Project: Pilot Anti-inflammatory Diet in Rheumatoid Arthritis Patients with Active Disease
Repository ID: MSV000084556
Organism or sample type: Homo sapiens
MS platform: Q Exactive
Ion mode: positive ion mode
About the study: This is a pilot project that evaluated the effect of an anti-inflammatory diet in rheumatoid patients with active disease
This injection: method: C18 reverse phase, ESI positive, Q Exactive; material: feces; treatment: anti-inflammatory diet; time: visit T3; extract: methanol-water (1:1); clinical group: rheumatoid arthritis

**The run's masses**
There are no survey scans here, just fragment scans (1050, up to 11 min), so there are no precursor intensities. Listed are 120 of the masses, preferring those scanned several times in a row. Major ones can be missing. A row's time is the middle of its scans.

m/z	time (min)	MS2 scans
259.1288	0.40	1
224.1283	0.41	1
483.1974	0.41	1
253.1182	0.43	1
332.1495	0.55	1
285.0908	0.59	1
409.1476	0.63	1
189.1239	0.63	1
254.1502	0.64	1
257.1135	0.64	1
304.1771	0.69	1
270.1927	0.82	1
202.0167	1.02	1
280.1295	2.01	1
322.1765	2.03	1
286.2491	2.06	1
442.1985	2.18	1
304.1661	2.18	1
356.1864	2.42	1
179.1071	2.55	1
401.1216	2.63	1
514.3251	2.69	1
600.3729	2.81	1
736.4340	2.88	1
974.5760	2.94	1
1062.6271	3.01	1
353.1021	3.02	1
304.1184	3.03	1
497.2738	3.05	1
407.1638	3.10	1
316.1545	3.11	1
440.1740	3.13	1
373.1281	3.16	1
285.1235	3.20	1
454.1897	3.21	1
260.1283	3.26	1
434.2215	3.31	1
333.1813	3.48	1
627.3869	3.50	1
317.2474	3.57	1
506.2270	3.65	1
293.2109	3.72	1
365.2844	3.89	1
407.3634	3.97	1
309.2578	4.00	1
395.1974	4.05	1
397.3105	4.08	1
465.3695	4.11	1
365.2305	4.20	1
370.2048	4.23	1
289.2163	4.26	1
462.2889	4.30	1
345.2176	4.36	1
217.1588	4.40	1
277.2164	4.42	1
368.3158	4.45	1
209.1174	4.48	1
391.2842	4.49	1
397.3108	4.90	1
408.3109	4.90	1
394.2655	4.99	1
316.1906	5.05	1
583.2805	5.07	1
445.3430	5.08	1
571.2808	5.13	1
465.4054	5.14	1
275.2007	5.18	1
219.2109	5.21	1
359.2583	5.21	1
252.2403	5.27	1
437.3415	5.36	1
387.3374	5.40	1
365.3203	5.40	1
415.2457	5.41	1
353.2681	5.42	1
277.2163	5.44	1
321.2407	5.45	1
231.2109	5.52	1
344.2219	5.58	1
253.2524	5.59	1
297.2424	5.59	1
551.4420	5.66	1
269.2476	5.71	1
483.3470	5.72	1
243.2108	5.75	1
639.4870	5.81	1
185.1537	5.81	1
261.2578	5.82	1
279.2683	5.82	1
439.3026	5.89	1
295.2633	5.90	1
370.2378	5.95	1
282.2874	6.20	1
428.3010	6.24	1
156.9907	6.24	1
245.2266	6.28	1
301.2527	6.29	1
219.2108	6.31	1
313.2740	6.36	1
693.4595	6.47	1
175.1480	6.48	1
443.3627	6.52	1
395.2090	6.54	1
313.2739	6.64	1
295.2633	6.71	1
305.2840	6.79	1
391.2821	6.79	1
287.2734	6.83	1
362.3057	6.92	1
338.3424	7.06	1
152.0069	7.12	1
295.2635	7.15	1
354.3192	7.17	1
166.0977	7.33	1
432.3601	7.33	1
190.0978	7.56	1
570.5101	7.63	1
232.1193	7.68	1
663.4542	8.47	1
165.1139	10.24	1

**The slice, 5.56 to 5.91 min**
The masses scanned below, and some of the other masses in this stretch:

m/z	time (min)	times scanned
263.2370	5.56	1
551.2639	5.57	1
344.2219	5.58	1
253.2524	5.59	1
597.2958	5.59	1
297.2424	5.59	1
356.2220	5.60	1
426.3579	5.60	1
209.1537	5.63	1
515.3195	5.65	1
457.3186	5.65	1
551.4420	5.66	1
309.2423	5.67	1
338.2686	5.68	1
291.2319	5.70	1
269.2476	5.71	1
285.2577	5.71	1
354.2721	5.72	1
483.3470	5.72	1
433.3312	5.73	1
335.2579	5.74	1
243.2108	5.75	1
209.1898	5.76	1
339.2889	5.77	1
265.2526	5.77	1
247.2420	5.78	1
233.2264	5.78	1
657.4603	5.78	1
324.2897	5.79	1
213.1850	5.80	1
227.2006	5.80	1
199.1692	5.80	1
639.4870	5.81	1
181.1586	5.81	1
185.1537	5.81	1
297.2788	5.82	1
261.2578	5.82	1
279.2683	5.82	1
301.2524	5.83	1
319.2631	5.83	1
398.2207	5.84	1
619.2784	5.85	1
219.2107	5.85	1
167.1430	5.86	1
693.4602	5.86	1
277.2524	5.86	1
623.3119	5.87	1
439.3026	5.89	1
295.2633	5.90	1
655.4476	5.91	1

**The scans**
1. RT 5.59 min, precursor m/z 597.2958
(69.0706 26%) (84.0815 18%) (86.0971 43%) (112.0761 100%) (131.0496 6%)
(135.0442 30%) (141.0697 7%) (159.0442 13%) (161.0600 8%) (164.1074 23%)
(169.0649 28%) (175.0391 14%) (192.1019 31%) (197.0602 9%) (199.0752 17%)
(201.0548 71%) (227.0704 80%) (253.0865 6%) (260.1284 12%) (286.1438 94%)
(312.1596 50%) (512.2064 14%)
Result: Ion C36H41N2O6+, likely [M+H]+ of C36H40N2O6; structure open. Confidence 0.94. Likely class: Benzodioxoles.
Peak formulas, by exact mass: m/z 69.0706 C5H9+ | m/z 84.0815 C5H10N+ | m/z 86.0971 C5H12N+ | m/z 112.0761 C6H10NO+ | m/z 131.0496 C9H7O+ | m/z 135.0442 C8H7O2+ | m/z 141.0697 C11H9+ | m/z 159.0442 C10H7O2+ | m/z 161.0600 C10H9O2+ | m/z 164.1074 C10H14NO+ | m/z 169.0649 C12H9O+ | m/z 175.0391 C10H7O3+ | m/z 192.1019 C11H14NO2+ | m/z 197.0602 C13H9O2+ | m/z 199.0752 C13H11O2+ | m/z 201.0548 C12H9O3+ | m/z 227.0704 C14H11O3+ | m/z 253.0865 C16H13O3+ | m/z 260.1284 C15H18NO3+ | m/z 286.1438 C17H20NO3+ | m/z 312.1596 C19H22NO3+ | m/z 512.2064 C31H30NO6+ loss of C5H11N
Candidates for C36H40N2O6 [M+H]+, with the chance of each: O=C(C1C=CC(C=Cc2ccc3c(c2)OCO3)C(C=Cc2ccc3c(c2)OCO3)C1C(=O)N1CCCCC1)N1CCCCC1, p=0.07 | Pipercyclobutanamide B, O=C(C=CC1C(C=CC=Cc2ccc3c(c2)OCO3)C(C(=O)N2CCCCC2)C1c1ccc2c(c1)OCO2)N1CCCCC1, p=0.05 | O=C(C=CC1C(C=Cc2ccc3c(c2)OCO3)C(C=Cc2ccc3c(c2)OCO3)C1C(=O)N1CCCCC1)N1CCCCC1, p=0.04 | O=C(C=CC1C(C=Cc2ccc3c(c2)OCO3)C(C=CC(=O)N2CCCCC2)C1c1ccc2c(c1)OCO2)N1CCCCC1 (in silico), p=0.04 | something else, p=0.80

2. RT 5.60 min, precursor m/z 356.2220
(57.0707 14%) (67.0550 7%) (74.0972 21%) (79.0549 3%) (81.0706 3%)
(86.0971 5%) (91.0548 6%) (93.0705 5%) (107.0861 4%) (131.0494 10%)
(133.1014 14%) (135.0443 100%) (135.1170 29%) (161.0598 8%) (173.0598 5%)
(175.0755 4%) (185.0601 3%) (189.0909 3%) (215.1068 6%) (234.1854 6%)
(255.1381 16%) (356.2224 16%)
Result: The ion is C22H30NO3+. Confidence 1.00.
Peak formulas, by exact mass: m/z 57.0707 C4H9+ | m/z 67.0550 C5H7+ | m/z 74.0972 C4H12N+ | m/z 86.0971 C5H12N+ | m/z 91.0548 C7H7+ | m/z 93.0705 C7H9+ | m/z 107.0861 C8H11+ | m/z 131.0494 C9H7O+ | m/z 133.1014 C10H13+ | m/z 135.0443 C8H7O2+ | m/z 135.1170 C10H15+ | m/z 161.0598 C10H9O2+ | m/z 173.0598 C11H9O2+ | m/z 175.0755 C11H11O2+ | m/z 215.1068 C14H15O2+ | m/z 234.1854 C15H24NO+ | m/z 255.1381 C17H19O2+ | m/z 356.2224 C22H30NO3+ (precursor)

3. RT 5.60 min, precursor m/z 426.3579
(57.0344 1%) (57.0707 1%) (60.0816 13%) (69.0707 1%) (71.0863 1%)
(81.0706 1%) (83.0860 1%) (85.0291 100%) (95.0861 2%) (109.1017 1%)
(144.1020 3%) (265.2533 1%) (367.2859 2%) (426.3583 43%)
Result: The ion is C25H48NO4+. Confidence 1.00. Likely class: Fatty Acyls.
Peak formulas, by exact mass: m/z 60.0816 C3H10N+ | m/z 85.0291 C4H5O2+ | m/z 426.3583 C25H48NO4+ (precursor)

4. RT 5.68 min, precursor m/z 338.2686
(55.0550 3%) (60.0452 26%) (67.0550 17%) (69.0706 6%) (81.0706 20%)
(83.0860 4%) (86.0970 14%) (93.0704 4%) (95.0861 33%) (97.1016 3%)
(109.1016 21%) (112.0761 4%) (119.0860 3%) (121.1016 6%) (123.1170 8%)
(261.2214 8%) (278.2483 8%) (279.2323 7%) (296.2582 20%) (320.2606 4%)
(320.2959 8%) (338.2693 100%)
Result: The ion is C20H36NO3+. Confidence 0.99.
Peak formulas, by exact mass: m/z 55.0550 C4H7+ | m/z 60.0452 C2H6NO+ | m/z 67.0550 C5H7+ | m/z 69.0706 C5H9+ | m/z 81.0706 C6H9+ | m/z 83.0860 C6H11+ | m/z 86.0970 C5H12N+ | m/z 93.0704 C7H9+ | m/z 95.0861 C7H11+ | m/z 97.1016 C7H13+ | m/z 109.1016 C8H13+ | m/z 112.0761 C6H10NO+ | m/z 119.0860 C9H11+ | m/z 121.1016 C9H13+ | m/z 123.1170 C9H15+ | m/z 261.2214 C18H29O+ loss of C2H7NO2 | m/z 278.2483 C18H32NO+ loss of C2H4O2 | m/z 279.2323 C18H31O2+ loss of C2H5NO | m/z 296.2582 C18H34NO2+ loss of C2H2O | m/z 320.2606 C20H34NO2+ loss of H2O | m/z 338.2693 C20H36NO3+ (precursor)

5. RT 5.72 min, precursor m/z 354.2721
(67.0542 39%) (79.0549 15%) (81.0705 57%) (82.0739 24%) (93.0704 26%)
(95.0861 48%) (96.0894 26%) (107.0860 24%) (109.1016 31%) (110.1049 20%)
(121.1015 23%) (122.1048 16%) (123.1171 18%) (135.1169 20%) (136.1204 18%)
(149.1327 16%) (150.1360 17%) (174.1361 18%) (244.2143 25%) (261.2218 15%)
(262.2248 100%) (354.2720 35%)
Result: Small ions: 149.1327 C11H17+, 135.1169 C10H15+, 123.1171 C9H15+, 121.1015 C9H13+, 109.1016 C8H13+, 107.0860 C8H11+, 95.0861 C7H11+, 93.0704 C7H9+, 81.0705 C6H9+, 79.0549 C6H7+, 67.0542 C5H7+.

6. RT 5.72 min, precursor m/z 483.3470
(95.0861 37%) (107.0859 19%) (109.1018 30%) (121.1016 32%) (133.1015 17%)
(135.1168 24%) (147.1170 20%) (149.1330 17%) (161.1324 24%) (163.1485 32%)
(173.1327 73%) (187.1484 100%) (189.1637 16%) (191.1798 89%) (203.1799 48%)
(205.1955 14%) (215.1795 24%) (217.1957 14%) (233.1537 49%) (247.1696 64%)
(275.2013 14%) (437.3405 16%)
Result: Level 3: related to the [M+H-H2O]+ ion of 3-O-acetyl-11-hydroxy-beta-boswellic acid, CC(=O)OC1CCC2(C)C(CCC3(C)C2C(O)C=C2C4C(C)C(C)CCC4(C)CCC23C)C1(C)C(=O)O, with -CH2 (-14.0157 Da). Ion formula C31H47O4+. Treat the relationship as a lead only.
Peak formulas, by exact mass: m/z 95.0861 C7H11+ | m/z 107.0859 C8H11+ | m/z 109.1018 C8H13+ | m/z 121.1016 C9H13+ | m/z 133.1015 C10H13+ | m/z 135.1168 C10H15+ | m/z 147.1170 C11H15+ | m/z 149.1330 C11H17+ | m/z 161.1324 C12H17+ | m/z 163.1485 C12H19+ | m/z 173.1327 C13H17+ | m/z 187.1484 C14H19+ | m/z 189.1637 C14H21+ | m/z 191.1798 C14H23+ | m/z 203.1799 C15H23+ | m/z 205.1955 C15H25+ | m/z 217.1957 C16H25+ | m/z 233.1537 C15H21O2+

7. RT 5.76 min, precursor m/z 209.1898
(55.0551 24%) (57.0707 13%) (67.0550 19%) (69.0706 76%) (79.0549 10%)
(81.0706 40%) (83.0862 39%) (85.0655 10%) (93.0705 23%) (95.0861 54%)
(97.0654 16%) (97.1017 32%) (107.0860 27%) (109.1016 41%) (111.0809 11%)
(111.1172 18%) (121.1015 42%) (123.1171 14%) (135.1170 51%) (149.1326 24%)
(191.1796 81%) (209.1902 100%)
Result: The ion is C14H25O+. Confidence 1.00. Likely class: Fatty Acyls.
Peak formulas, by exact mass: m/z 55.0551 C4H7+ | m/z 57.0707 C4H9+ | m/z 67.0550 C5H7+ | m/z 69.0706 C5H9+ | m/z 79.0549 C6H7+ | m/z 81.0706 C6H9+ | m/z 83.0862 C6H11+ | m/z 85.0655 C5H9O+ | m/z 93.0705 C7H9+ | m/z 95.0861 C7H11+ | m/z 97.0654 C6H9O+ | m/z 97.1017 C7H13+ | m/z 107.0860 C8H11+ | m/z 109.1016 C8H13+ | m/z 111.0809 C7H11O+ loss of C7H14 | m/z 111.1172 C8H15+ loss of C6H10O | m/z 121.1015 C9H13+ loss of C5H12O | m/z 123.1171 C9H15+ loss of C5H10O | m/z 135.1170 C10H15+ loss of C4H10O | m/z 149.1326 C11H17+ loss of C3H8O | m/z 191.1796 C14H23+ loss of H2O | m/z 209.1902 C14H25O+ (precursor)

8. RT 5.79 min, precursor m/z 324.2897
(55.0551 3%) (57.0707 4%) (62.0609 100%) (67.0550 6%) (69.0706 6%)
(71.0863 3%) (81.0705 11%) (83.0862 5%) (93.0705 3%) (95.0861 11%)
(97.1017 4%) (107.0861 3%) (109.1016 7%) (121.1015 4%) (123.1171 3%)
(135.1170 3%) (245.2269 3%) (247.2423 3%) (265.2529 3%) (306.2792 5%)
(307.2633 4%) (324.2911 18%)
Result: Lipid NAE 18:2 (C20H37NO2, [M+H]+); chains and positions are not fixed. Confidence 0.97.
Peak formulas, by exact mass: m/z 62.0609 C2H8NO+ | m/z 67.0550 C5H7+ | m/z 69.0706 C5H9+ | m/z 81.0705 C6H9+ | m/z 83.0862 C6H11+ | m/z 95.0861 C7H11+ | m/z 97.1017 C7H13+ | m/z 109.1016 C8H13+ | m/z 306.2792 C20H36NO+ loss of H2O | m/z 307.2633 C20H35O2+ loss of NH3 | m/z 324.2911 C20H38NO2+ (precursor)

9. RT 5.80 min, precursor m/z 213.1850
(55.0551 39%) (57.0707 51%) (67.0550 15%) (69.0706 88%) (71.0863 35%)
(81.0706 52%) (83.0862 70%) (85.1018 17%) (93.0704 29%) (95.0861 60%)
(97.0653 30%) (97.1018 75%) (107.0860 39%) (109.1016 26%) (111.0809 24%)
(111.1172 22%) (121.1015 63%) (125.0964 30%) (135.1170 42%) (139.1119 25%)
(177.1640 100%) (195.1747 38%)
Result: The ion is C13H25O2+. Confidence 1.00.
Peak formulas, by exact mass: m/z 55.0551 C4H7+ | m/z 57.0707 C4H9+ | m/z 67.0550 C5H7+ | m/z 69.0706 C5H9+ | m/z 71.0863 C5H11+ | m/z 81.0706 C6H9+ | m/z 83.0862 C6H11+ | m/z 85.1018 C6H13+ | m/z 93.0704 C7H9+ | m/z 95.0861 C7H11+ | m/z 97.0653 C6H9O+ | m/z 97.1018 C7H13+ | m/z 107.0860 C8H11+ | m/z 109.1016 C8H13+ | m/z 111.0809 C7H11O+ | m/z 111.1172 C8H15+ | m/z 125.0964 C8H13O+ loss of C5H12O | m/z 135.1170 C10H15+ | m/z 139.1119 C9H15O+ loss of C4H10O | m/z 177.1640 C13H21+ loss of 2 H2O | m/z 195.1747 C13H23O+ loss of H2O
Candidates, with the chance of each: 13-Hydroxytridecanoic acid, O=C(O)CCCCCCCCCCCCO as [M+H-H2O]+, p=0.04 | delta-Tridecalactone, CCCCCCCCC1CCCC(=O)O1 as [M+H]+, p=0.04 | 8-hydroxytridecanoic acid, CCCCCC(O)CCCCCCC(=O)O as [M+H-H2O]+, p=0.03 | something else, p=0.89

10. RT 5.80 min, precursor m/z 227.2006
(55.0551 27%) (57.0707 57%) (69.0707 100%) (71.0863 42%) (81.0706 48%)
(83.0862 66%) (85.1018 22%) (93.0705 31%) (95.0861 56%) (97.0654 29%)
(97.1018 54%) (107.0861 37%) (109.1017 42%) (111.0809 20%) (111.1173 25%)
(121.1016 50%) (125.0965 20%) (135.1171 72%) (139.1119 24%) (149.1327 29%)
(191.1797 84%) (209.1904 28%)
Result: The ion is C14H27O2+. Confidence 1.00.
Peak formulas, by exact mass: m/z 55.0551 C4H7+ | m/z 57.0707 C4H9+ | m/z 69.0707 C5H9+ | m/z 71.0863 C5H11+ | m/z 81.0706 C6H9+ | m/z 83.0862 C6H11+ | m/z 85.1018 C6H13+ | m/z 93.0705 C7H9+ | m/z 95.0861 C7H11+ | m/z 97.0654 C6H9O+ | m/z 97.1018 C7H13+ | m/z 107.0861 C8H11+ | m/z 109.1017 C8H13+ | m/z 111.0809 C7H11O+ | m/z 111.1173 C8H15+ | m/z 121.1016 C9H13+ | m/z 125.0965 C8H13O+ | m/z 139.1119 C9H15O+ loss of C5H12O | m/z 149.1327 C11H17+ | m/z 191.1797 C14H23+ loss of 2 H2O | m/z 209.1904 C14H25O+ loss of H2O

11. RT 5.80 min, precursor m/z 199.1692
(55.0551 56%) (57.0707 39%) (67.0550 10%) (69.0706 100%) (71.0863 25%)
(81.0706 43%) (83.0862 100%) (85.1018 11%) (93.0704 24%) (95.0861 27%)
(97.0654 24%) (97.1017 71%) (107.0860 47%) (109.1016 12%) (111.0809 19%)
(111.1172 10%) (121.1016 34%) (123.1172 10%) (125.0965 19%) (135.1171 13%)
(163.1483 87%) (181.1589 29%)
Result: The ion is C12H23O2+. Confidence 1.00.
Peak formulas, by exact mass: m/z 55.0551 C4H7+ | m/z 57.0707 C4H9+ | m/z 67.0550 C5H7+ | m/z 69.0706 C5H9+ | m/z 71.0863 C5H11+ | m/z 81.0706 C6H9+ | m/z 83.0862 C6H11+ | m/z 85.1018 C6H13+ | m/z 93.0704 C7H9+ | m/z 95.0861 C7H11+ | m/z 97.0654 C6H9O+ | m/z 97.1017 C7H13+ | m/z 107.0860 C8H11+ | m/z 109.1016 C8H13+ loss of C4H10O2 | m/z 111.0809 C7H11O+ loss of C5H12O | m/z 111.1172 C8H15+ loss of C4H8O2 | m/z 121.1016 C9H13+ | m/z 123.1172 C9H15+ loss of C3H8O2 | m/z 125.0965 C8H13O+ loss of C4H10O | m/z 135.1171 C10H15+ | m/z 163.1483 C12H19+ loss of 2 H2O | m/z 181.1589 C12H21O+ loss of H2O

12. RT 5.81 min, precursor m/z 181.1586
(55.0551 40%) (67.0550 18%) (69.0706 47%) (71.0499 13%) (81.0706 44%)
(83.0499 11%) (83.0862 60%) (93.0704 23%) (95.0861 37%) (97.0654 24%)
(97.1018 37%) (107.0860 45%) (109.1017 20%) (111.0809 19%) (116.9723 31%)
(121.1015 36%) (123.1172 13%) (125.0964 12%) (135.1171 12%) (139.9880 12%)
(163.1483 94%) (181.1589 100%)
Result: The ion is C12H21O+. Confidence 1.00.
Peak formulas, by exact mass: m/z 55.0551 C4H7+ | m/z 67.0550 C5H7+ | m/z 69.0706 C5H9+ | m/z 71.0499 C4H7O+ | m/z 81.0706 C6H9+ | m/z 83.0499 C5H7O+ loss of C7H14 | m/z 83.0862 C6H11+ loss of C6H10O | m/z 93.0704 C7H9+ loss of C5H12O | m/z 95.0861 C7H11+ loss of C5H10O | m/z 97.0654 C6H9O+ loss of C6H12 | m/z 97.1018 C7H13+ loss of C5H8O | m/z 107.0860 C8H11+ loss of C4H10O | m/z 109.1017 C8H13+ loss of C4H8O | m/z 111.0809 C7H11O+ loss of C5H10 | m/z 121.1015 C9H13+ loss of C3H8O | m/z 123.1172 C9H15+ loss of C3H6O | m/z 125.0964 C8H13O+ loss of C4H8 | m/z 135.1171 C10H15+ loss of C2H6O | m/z 163.1483 C12H19+ loss of H2O | m/z 181.1589 C12H21O+ (precursor)

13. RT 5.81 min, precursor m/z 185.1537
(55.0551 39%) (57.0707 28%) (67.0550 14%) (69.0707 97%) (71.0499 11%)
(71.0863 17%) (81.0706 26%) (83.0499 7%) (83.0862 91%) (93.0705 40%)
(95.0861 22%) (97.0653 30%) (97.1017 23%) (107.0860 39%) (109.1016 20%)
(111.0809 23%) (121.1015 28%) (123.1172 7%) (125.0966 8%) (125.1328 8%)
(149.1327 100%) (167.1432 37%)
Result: [M+H]+ of C11H20O2; probably delta-Undecalactone, CCCCCCC1CCCC(=O)O1 or a near isomer. Confidence 0.80.
Peak formulas, by exact mass: m/z 55.0551 C4H7+ | m/z 57.0707 C4H9+ | m/z 67.0550 C5H7+ | m/z 69.0707 C5H9+ | m/z 71.0499 C4H7O+ | m/z 71.0863 C5H11+ | m/z 81.0706 C6H9+ | m/z 83.0499 C5H7O+ | m/z 83.0862 C6H11+ | m/z 93.0705 C7H9+ | m/z 95.0861 C7H11+ loss of C4H10O2 | m/z 97.0653 C6H9O+ loss of C5H12O | m/z 97.1017 C7H13+ loss of C4H8O2 | m/z 107.0860 C8H11+ | m/z 109.1016 C8H13+ loss of C3H8O2 | m/z 111.0809 C7H11O+ loss of C4H10O | m/z 121.1015 C9H13+ | m/z 123.1172 C9H15+ loss of C2H6O2 | m/z 125.0966 C8H13O+ loss of C3H8O | m/z 125.1328 C9H17+ loss of C2H4O2 | m/z 149.1327 C11H17+ loss of 2 H2O | m/z 167.1432 C11H19O+ loss of H2O
Candidates, with the chance of each: delta-Undecalactone, CCCCCCC1CCCC(=O)O1 as [M+H]+, p=0.18 | 11-hydroxyundecanoic acid, O=C(O)CCCCCCCCCCO as [M+H-H2O]+, p=0.06 | CCCCCCC1(C)CCC(=O)O1 as [M+H]+, p=0.04 | something else, p=0.72

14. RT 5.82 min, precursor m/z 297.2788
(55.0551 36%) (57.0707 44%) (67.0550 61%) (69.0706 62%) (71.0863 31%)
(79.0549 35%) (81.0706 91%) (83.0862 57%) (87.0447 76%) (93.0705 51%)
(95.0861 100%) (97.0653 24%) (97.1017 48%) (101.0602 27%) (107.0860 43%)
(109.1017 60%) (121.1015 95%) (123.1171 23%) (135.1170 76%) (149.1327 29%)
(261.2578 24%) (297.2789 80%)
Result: Ion C19H37O2+, likely [M+H]+ of C19H36O2; structure open. Confidence 0.77.
Peak formulas, by exact mass: m/z 55.0551 C4H7+ | m/z 57.0707 C4H9+ | m/z 67.0550 C5H7+ | m/z 69.0706 C5H9+ | m/z 71.0863 C5H11+ | m/z 79.0549 C6H7+ | m/z 81.0706 C6H9+ | m/z 83.0862 C6H11+ | m/z 87.0447 C4H7O2+ | m/z 93.0705 C7H9+ | m/z 95.0861 C7H11+ | m/z 97.0653 C6H9O+ | m/z 97.1017 C7H13+ | m/z 101.0602 C5H9O2+ | m/z 107.0860 C8H11+ | m/z 109.1017 C8H13+ | m/z 121.1015 C9H13+ | m/z 123.1171 C9H15+ | m/z 135.1170 C10H15+ | m/z 149.1327 C11H17+ | m/z 261.2578 C19H33+ loss of 2 H2O | m/z 297.2789 C19H37O2+ (precursor)

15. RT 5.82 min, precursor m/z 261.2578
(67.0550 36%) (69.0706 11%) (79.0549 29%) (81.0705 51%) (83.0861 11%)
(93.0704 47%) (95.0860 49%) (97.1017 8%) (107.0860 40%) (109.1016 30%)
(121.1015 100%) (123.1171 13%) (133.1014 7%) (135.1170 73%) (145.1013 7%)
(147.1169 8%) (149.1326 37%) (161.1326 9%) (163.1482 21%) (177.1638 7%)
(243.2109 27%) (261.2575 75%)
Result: Appears at about the same time as scan 14, and together they fit one molecule, C19H36O2, as [M+H]+ there and [M+H-2H2O]+ here. The ion is then C19H33+.
Peak formulas, by exact mass: m/z 67.0550 C5H7+ | m/z 69.0706 C5H9+ | m/z 79.0549 C6H7+ | m/z 81.0705 C6H9+ | m/z 83.0861 C6H11+ | m/z 93.0704 C7H9+ | m/z 95.0860 C7H11+ | m/z 97.1017 C7H13+ | m/z 107.0860 C8H11+ | m/z 109.1016 C8H13+ | m/z 121.1015 C9H13+ | m/z 123.1171 C9H15+ | m/z 133.1014 C10H13+ | m/z 135.1170 C10H15+ | m/z 147.1169 C11H15+ | m/z 149.1326 C11H17+ | m/z 161.1326 C12H17+ | m/z 163.1482 C12H19+ loss of C7H14 | m/z 177.1638 C13H21+ loss of C6H12 | m/z 261.2575 C19H33+ (precursor)

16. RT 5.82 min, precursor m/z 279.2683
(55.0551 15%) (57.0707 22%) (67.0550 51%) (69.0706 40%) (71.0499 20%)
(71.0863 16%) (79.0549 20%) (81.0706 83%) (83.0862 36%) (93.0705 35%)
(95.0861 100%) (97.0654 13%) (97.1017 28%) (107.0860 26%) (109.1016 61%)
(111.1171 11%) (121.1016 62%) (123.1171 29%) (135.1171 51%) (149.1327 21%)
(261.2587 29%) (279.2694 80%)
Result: Comes out with scan 14, and the two masses fit one molecule, C19H36O2, as [M+H]+ there and [M+H-H2O]+ here. That would make the ion C19H35O+.
Peak formulas, by exact mass: m/z 55.0551 C4H7+ | m/z 57.0707 C4H9+ | m/z 67.0550 C5H7+ | m/z 69.0706 C5H9+ | m/z 71.0499 C4H7O+ | m/z 71.0863 C5H11+ | m/z 79.0549 C6H7+ | m/z 81.0706 C6H9+ | m/z 83.0862 C6H11+ | m/z 93.0705 C7H9+ | m/z 95.0861 C7H11+ | m/z 97.0654 C6H9O+ | m/z 97.1017 C7H13+ | m/z 107.0860 C8H11+ | m/z 109.1016 C8H13+ | m/z 111.1171 C8H15+ | m/z 121.1016 C9H13+ | m/z 123.1171 C9H15+ | m/z 135.1171 C10H15+ | m/z 149.1327 C11H17+ | m/z 261.2587 C19H33+ loss of H2O | m/z 279.2694 C19H35O+ (precursor)

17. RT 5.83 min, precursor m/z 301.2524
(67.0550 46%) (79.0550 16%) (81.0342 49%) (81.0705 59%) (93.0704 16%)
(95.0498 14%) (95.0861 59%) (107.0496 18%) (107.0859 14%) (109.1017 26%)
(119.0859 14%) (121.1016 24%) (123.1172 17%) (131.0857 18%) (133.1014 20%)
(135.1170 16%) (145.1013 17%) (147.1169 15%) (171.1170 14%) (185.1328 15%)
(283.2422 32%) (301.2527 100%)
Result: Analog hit: FA 20:3 | [M+H-H2O]+ | delta +12.0000 | +C. That gives C21H33O+. Treat the relationship as a lead only.
Peak formulas, by exact mass: m/z 67.0550 C5H7+ | m/z 79.0550 C6H7+ | m/z 81.0705 C6H9+ | m/z 93.0704 C7H9+ | m/z 95.0861 C7H11+ | m/z 107.0859 C8H11+ | m/z 109.1017 C8H13+ | m/z 119.0859 C9H11+ | m/z 121.1016 C9H13+ | m/z 123.1172 C9H15+ | m/z 131.0857 C10H11+ | m/z 133.1014 C10H13+ | m/z 135.1170 C10H15+ | m/z 145.1013 C11H13+ | m/z 147.1169 C11H15+ | m/z 171.1170 C13H15+ | m/z 185.1328 C14H17+ | m/z 283.2422 C21H31+ loss of H2O | m/z 301.2527 C21H33O+ (precursor)

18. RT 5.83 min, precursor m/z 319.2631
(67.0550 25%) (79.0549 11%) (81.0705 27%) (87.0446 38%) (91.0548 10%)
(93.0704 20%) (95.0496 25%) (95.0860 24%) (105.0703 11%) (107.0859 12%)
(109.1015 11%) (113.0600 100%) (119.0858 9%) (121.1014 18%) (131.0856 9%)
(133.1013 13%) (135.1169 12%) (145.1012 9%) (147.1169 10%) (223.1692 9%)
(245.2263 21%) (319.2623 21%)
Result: The ion is C21H35O2+. Confidence 1.00.
Peak formulas, by exact mass: m/z 67.0550 C5H7+ | m/z 79.0549 C6H7+ | m/z 81.0705 C6H9+ | m/z 87.0446 C4H7O2+ | m/z 91.0548 C7H7+ | m/z 93.0704 C7H9+ | m/z 95.0496 C6H7O+ | m/z 95.0860 C7H11+ | m/z 105.0703 C8H9+ | m/z 107.0859 C8H11+ | m/z 109.1015 C8H13+ | m/z 113.0600 C6H9O2+ | m/z 119.0858 C9H11+ | m/z 121.1014 C9H13+ | m/z 131.0856 C10H11+ | m/z 133.1013 C10H13+ | m/z 135.1169 C10H15+ | m/z 145.1012 C11H13+ | m/z 147.1169 C11H15+ | m/z 223.1692 C14H23O2+ loss of C7H12 | m/z 245.2263 C18H29+ loss of C3H6O2 | m/z 319.2623 C21H35O2+ (precursor)

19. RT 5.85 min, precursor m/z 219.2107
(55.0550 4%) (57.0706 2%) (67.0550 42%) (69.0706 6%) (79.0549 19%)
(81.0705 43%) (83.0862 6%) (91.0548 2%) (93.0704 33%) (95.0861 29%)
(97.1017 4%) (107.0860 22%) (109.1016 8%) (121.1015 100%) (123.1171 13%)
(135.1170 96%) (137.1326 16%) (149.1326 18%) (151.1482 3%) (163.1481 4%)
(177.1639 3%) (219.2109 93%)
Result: The ion is C16H27+. Confidence 1.00.
Peak formulas, by exact mass: m/z 55.0550 C4H7+ | m/z 67.0550 C5H7+ | m/z 69.0706 C5H9+ | m/z 79.0549 C6H7+ | m/z 81.0705 C6H9+ | m/z 83.0862 C6H11+ | m/z 93.0704 C7H9+ | m/z 95.0861 C7H11+ | m/z 107.0860 C8H11+ | m/z 109.1016 C8H13+ | m/z 121.1015 C9H13+ loss of C7H14 | m/z 123.1171 C9H15+ loss of C7H12 | m/z 135.1170 C10H15+ loss of C6H12 | m/z 137.1326 C10H17+ loss of C6H10 | m/z 149.1326 C11H17+ loss of C5H10 | m/z 163.1481 C12H19+ loss of C4H8 | m/z 219.2109 C16H27+ (precursor)

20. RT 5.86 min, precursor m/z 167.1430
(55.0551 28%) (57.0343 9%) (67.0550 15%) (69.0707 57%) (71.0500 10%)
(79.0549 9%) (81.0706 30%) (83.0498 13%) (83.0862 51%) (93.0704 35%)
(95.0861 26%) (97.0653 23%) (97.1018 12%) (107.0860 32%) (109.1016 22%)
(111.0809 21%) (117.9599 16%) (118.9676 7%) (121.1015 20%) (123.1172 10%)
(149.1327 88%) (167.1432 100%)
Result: Elutes with scan 13, and together they fit one molecule, C11H20O2, as [M+H]+ there and [M+H-H2O]+ here. That would make the ion C11H19O+.
Peak formulas, by exact mass: m/z 55.0551 C4H7+ | m/z 57.0343 C3H5O+ | m/z 67.0550 C5H7+ | m/z 69.0707 C5H9+ loss of C6H10O | m/z 71.0500 C4H7O+ loss of C7H12 | m/z 79.0549 C6H7+ loss of C5H12O | m/z 81.0706 C6H9+ loss of C5H10O | m/z 83.0498 C5H7O+ loss of C6H12 | m/z 83.0862 C6H11+ loss of C5H8O | m/z 93.0704 C7H9+ loss of C4H10O | m/z 95.0861 C7H11+ loss of C4H8O | m/z 97.0653 C6H9O+ loss of C5H10 | m/z 97.1018 C7H13+ loss of C4H6O | m/z 107.0860 C8H11+ loss of C3H8O | m/z 109.1016 C8H13+ loss of C3H6O | m/z 111.0809 C7H11O+ loss of C4H8 | m/z 121.1015 C9H13+ loss of C2H6O | m/z 123.1172 C9H15+ loss of C2H4O | m/z 149.1327 C11H17+ loss of H2O | m/z 167.1432 C11H19O+ (precursor)

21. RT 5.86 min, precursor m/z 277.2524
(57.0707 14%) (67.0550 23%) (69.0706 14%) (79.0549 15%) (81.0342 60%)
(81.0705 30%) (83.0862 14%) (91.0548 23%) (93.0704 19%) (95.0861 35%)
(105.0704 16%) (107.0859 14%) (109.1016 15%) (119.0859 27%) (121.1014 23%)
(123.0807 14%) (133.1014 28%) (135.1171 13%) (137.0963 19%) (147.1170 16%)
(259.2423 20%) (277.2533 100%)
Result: The ion is C19H33O+. Confidence 0.99.
Peak formulas, by exact mass: m/z 57.0707 C4H9+ | m/z 67.0550 C5H7+ | m/z 69.0706 C5H9+ | m/z 79.0549 C6H7+ | m/z 81.0342 C5H5O+ | m/z 81.0705 C6H9+ | m/z 83.0862 C6H11+ | m/z 91.0548 C7H7+ | m/z 93.0704 C7H9+ | m/z 95.0861 C7H11+ | m/z 105.0704 C8H9+ | m/z 107.0859 C8H11+ | m/z 109.1016 C8H13+ | m/z 119.0859 C9H11+ | m/z 121.1014 C9H13+ | m/z 123.0807 C8H11O+ | m/z 133.1014 C10H13+ | m/z 135.1171 C10H15+ | m/z 137.0963 C9H13O+ | m/z 147.1170 C11H15+ | m/z 259.2423 C19H31+ loss of H2O | m/z 277.2533 C19H33O+ (precursor)

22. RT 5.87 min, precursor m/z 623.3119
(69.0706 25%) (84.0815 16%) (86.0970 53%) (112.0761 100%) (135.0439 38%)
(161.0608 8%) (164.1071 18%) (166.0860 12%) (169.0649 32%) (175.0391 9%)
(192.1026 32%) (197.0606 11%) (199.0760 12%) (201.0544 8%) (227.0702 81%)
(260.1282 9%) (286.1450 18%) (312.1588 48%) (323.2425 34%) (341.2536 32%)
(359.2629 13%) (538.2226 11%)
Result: The ion is C38H43N2O6+. Confidence 0.99. Likely class: Benzodioxoles.
Peak formulas, by exact mass: m/z 69.0706 C5H9+ | m/z 84.0815 C5H10N+ | m/z 86.0970 C5H12N+ | m/z 112.0761 C6H10NO+ | m/z 135.0439 C8H7O2+ | m/z 161.0608 C10H9O2+ | m/z 164.1071 C10H14NO+ | m/z 166.0860 C9H12NO2+ | m/z 169.0649 C12H9O+ | m/z 175.0391 C10H7O3+ | m/z 192.1026 C11H14NO2+ | m/z 197.0606 C13H9O2+ | m/z 199.0760 C13H11O2+ | m/z 201.0544 C12H9O3+ | m/z 227.0702 C14H11O3+ | m/z 260.1282 C15H18NO3+ | m/z 286.1450 C17H20NO3+ | m/z 312.1588 C16H24O6+• | m/z 359.2629 C26H33N+• | m/z 538.2226 C33H32NO6+ loss of C5H11N

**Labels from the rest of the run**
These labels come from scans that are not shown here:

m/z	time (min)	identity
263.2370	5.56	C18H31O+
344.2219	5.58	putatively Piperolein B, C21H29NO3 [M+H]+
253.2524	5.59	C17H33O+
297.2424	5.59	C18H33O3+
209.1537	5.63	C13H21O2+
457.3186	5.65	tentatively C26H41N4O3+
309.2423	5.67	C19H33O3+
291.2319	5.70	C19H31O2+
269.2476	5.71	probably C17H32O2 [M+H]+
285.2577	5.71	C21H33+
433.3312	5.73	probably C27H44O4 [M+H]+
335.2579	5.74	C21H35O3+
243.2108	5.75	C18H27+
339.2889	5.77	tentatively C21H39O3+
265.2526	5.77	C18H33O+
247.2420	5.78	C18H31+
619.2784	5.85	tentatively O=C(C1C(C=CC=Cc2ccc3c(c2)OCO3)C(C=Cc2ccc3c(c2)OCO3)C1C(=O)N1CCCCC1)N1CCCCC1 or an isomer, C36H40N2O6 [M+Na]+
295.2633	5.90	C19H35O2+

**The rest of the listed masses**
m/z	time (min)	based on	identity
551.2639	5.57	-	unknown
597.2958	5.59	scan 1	probably C36H40N2O6 [M+H]+
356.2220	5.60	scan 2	C22H30NO3+
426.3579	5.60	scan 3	C25H48NO4+
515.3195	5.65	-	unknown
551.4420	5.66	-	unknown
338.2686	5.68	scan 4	C20H36NO3+
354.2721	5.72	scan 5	unknown
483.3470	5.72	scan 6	C31H47O4+
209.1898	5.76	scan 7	C14H25O+
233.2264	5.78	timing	probably [M+H-2H2O]+ of the molecule that gives 269.2476 (C17H32O2)
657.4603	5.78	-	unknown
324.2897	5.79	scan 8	NAE 18:2, C20H37NO2 [M+H]+
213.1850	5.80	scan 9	C13H25O2+
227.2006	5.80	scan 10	C14H27O2+
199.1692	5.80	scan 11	C12H23O2+
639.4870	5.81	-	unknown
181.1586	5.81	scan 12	C12H21O+
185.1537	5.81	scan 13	likely delta-Undecalactone or an isomer, C11H20O2 [M+H]+
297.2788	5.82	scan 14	probably C19H36O2 [M+H]+
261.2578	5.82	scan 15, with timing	probably [M+H-2H2O]+ of the molecule that gives 297.2788 (C19H36O2)
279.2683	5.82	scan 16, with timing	probably [M+H-H2O]+ of the molecule that gives 297.2788 (C19H36O2)
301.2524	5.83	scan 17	C21H33O+
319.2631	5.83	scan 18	C21H35O2+
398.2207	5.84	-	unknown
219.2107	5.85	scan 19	C16H27+
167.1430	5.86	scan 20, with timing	probably [M+H-H2O]+ of the molecule that gives 185.1537 (likely delta-Undecalactone or an isomer)
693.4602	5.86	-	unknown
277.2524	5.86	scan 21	C19H33O+
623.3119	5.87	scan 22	C38H43N2O6+
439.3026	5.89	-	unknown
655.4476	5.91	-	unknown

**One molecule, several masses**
- At 5.71 min, 2 masses probably come from one molecule, C17H32O2: 269.2476 [M+H]+ and 233.2264 [M+H-2H2O]+.
- At 5.81 min, 2 masses probably come from one molecule, likely delta-Undecalactone or an isomer (C11H20O2): 185.1537 [M+H]+ and 167.1430 [M+H-H2O]+.
- At 5.82 min, 3 masses probably come from one molecule, C19H36O2: 297.2788 [M+H]+, 279.2683 [M+H-H2O]+ and 261.2578 [M+H-2H2O]+.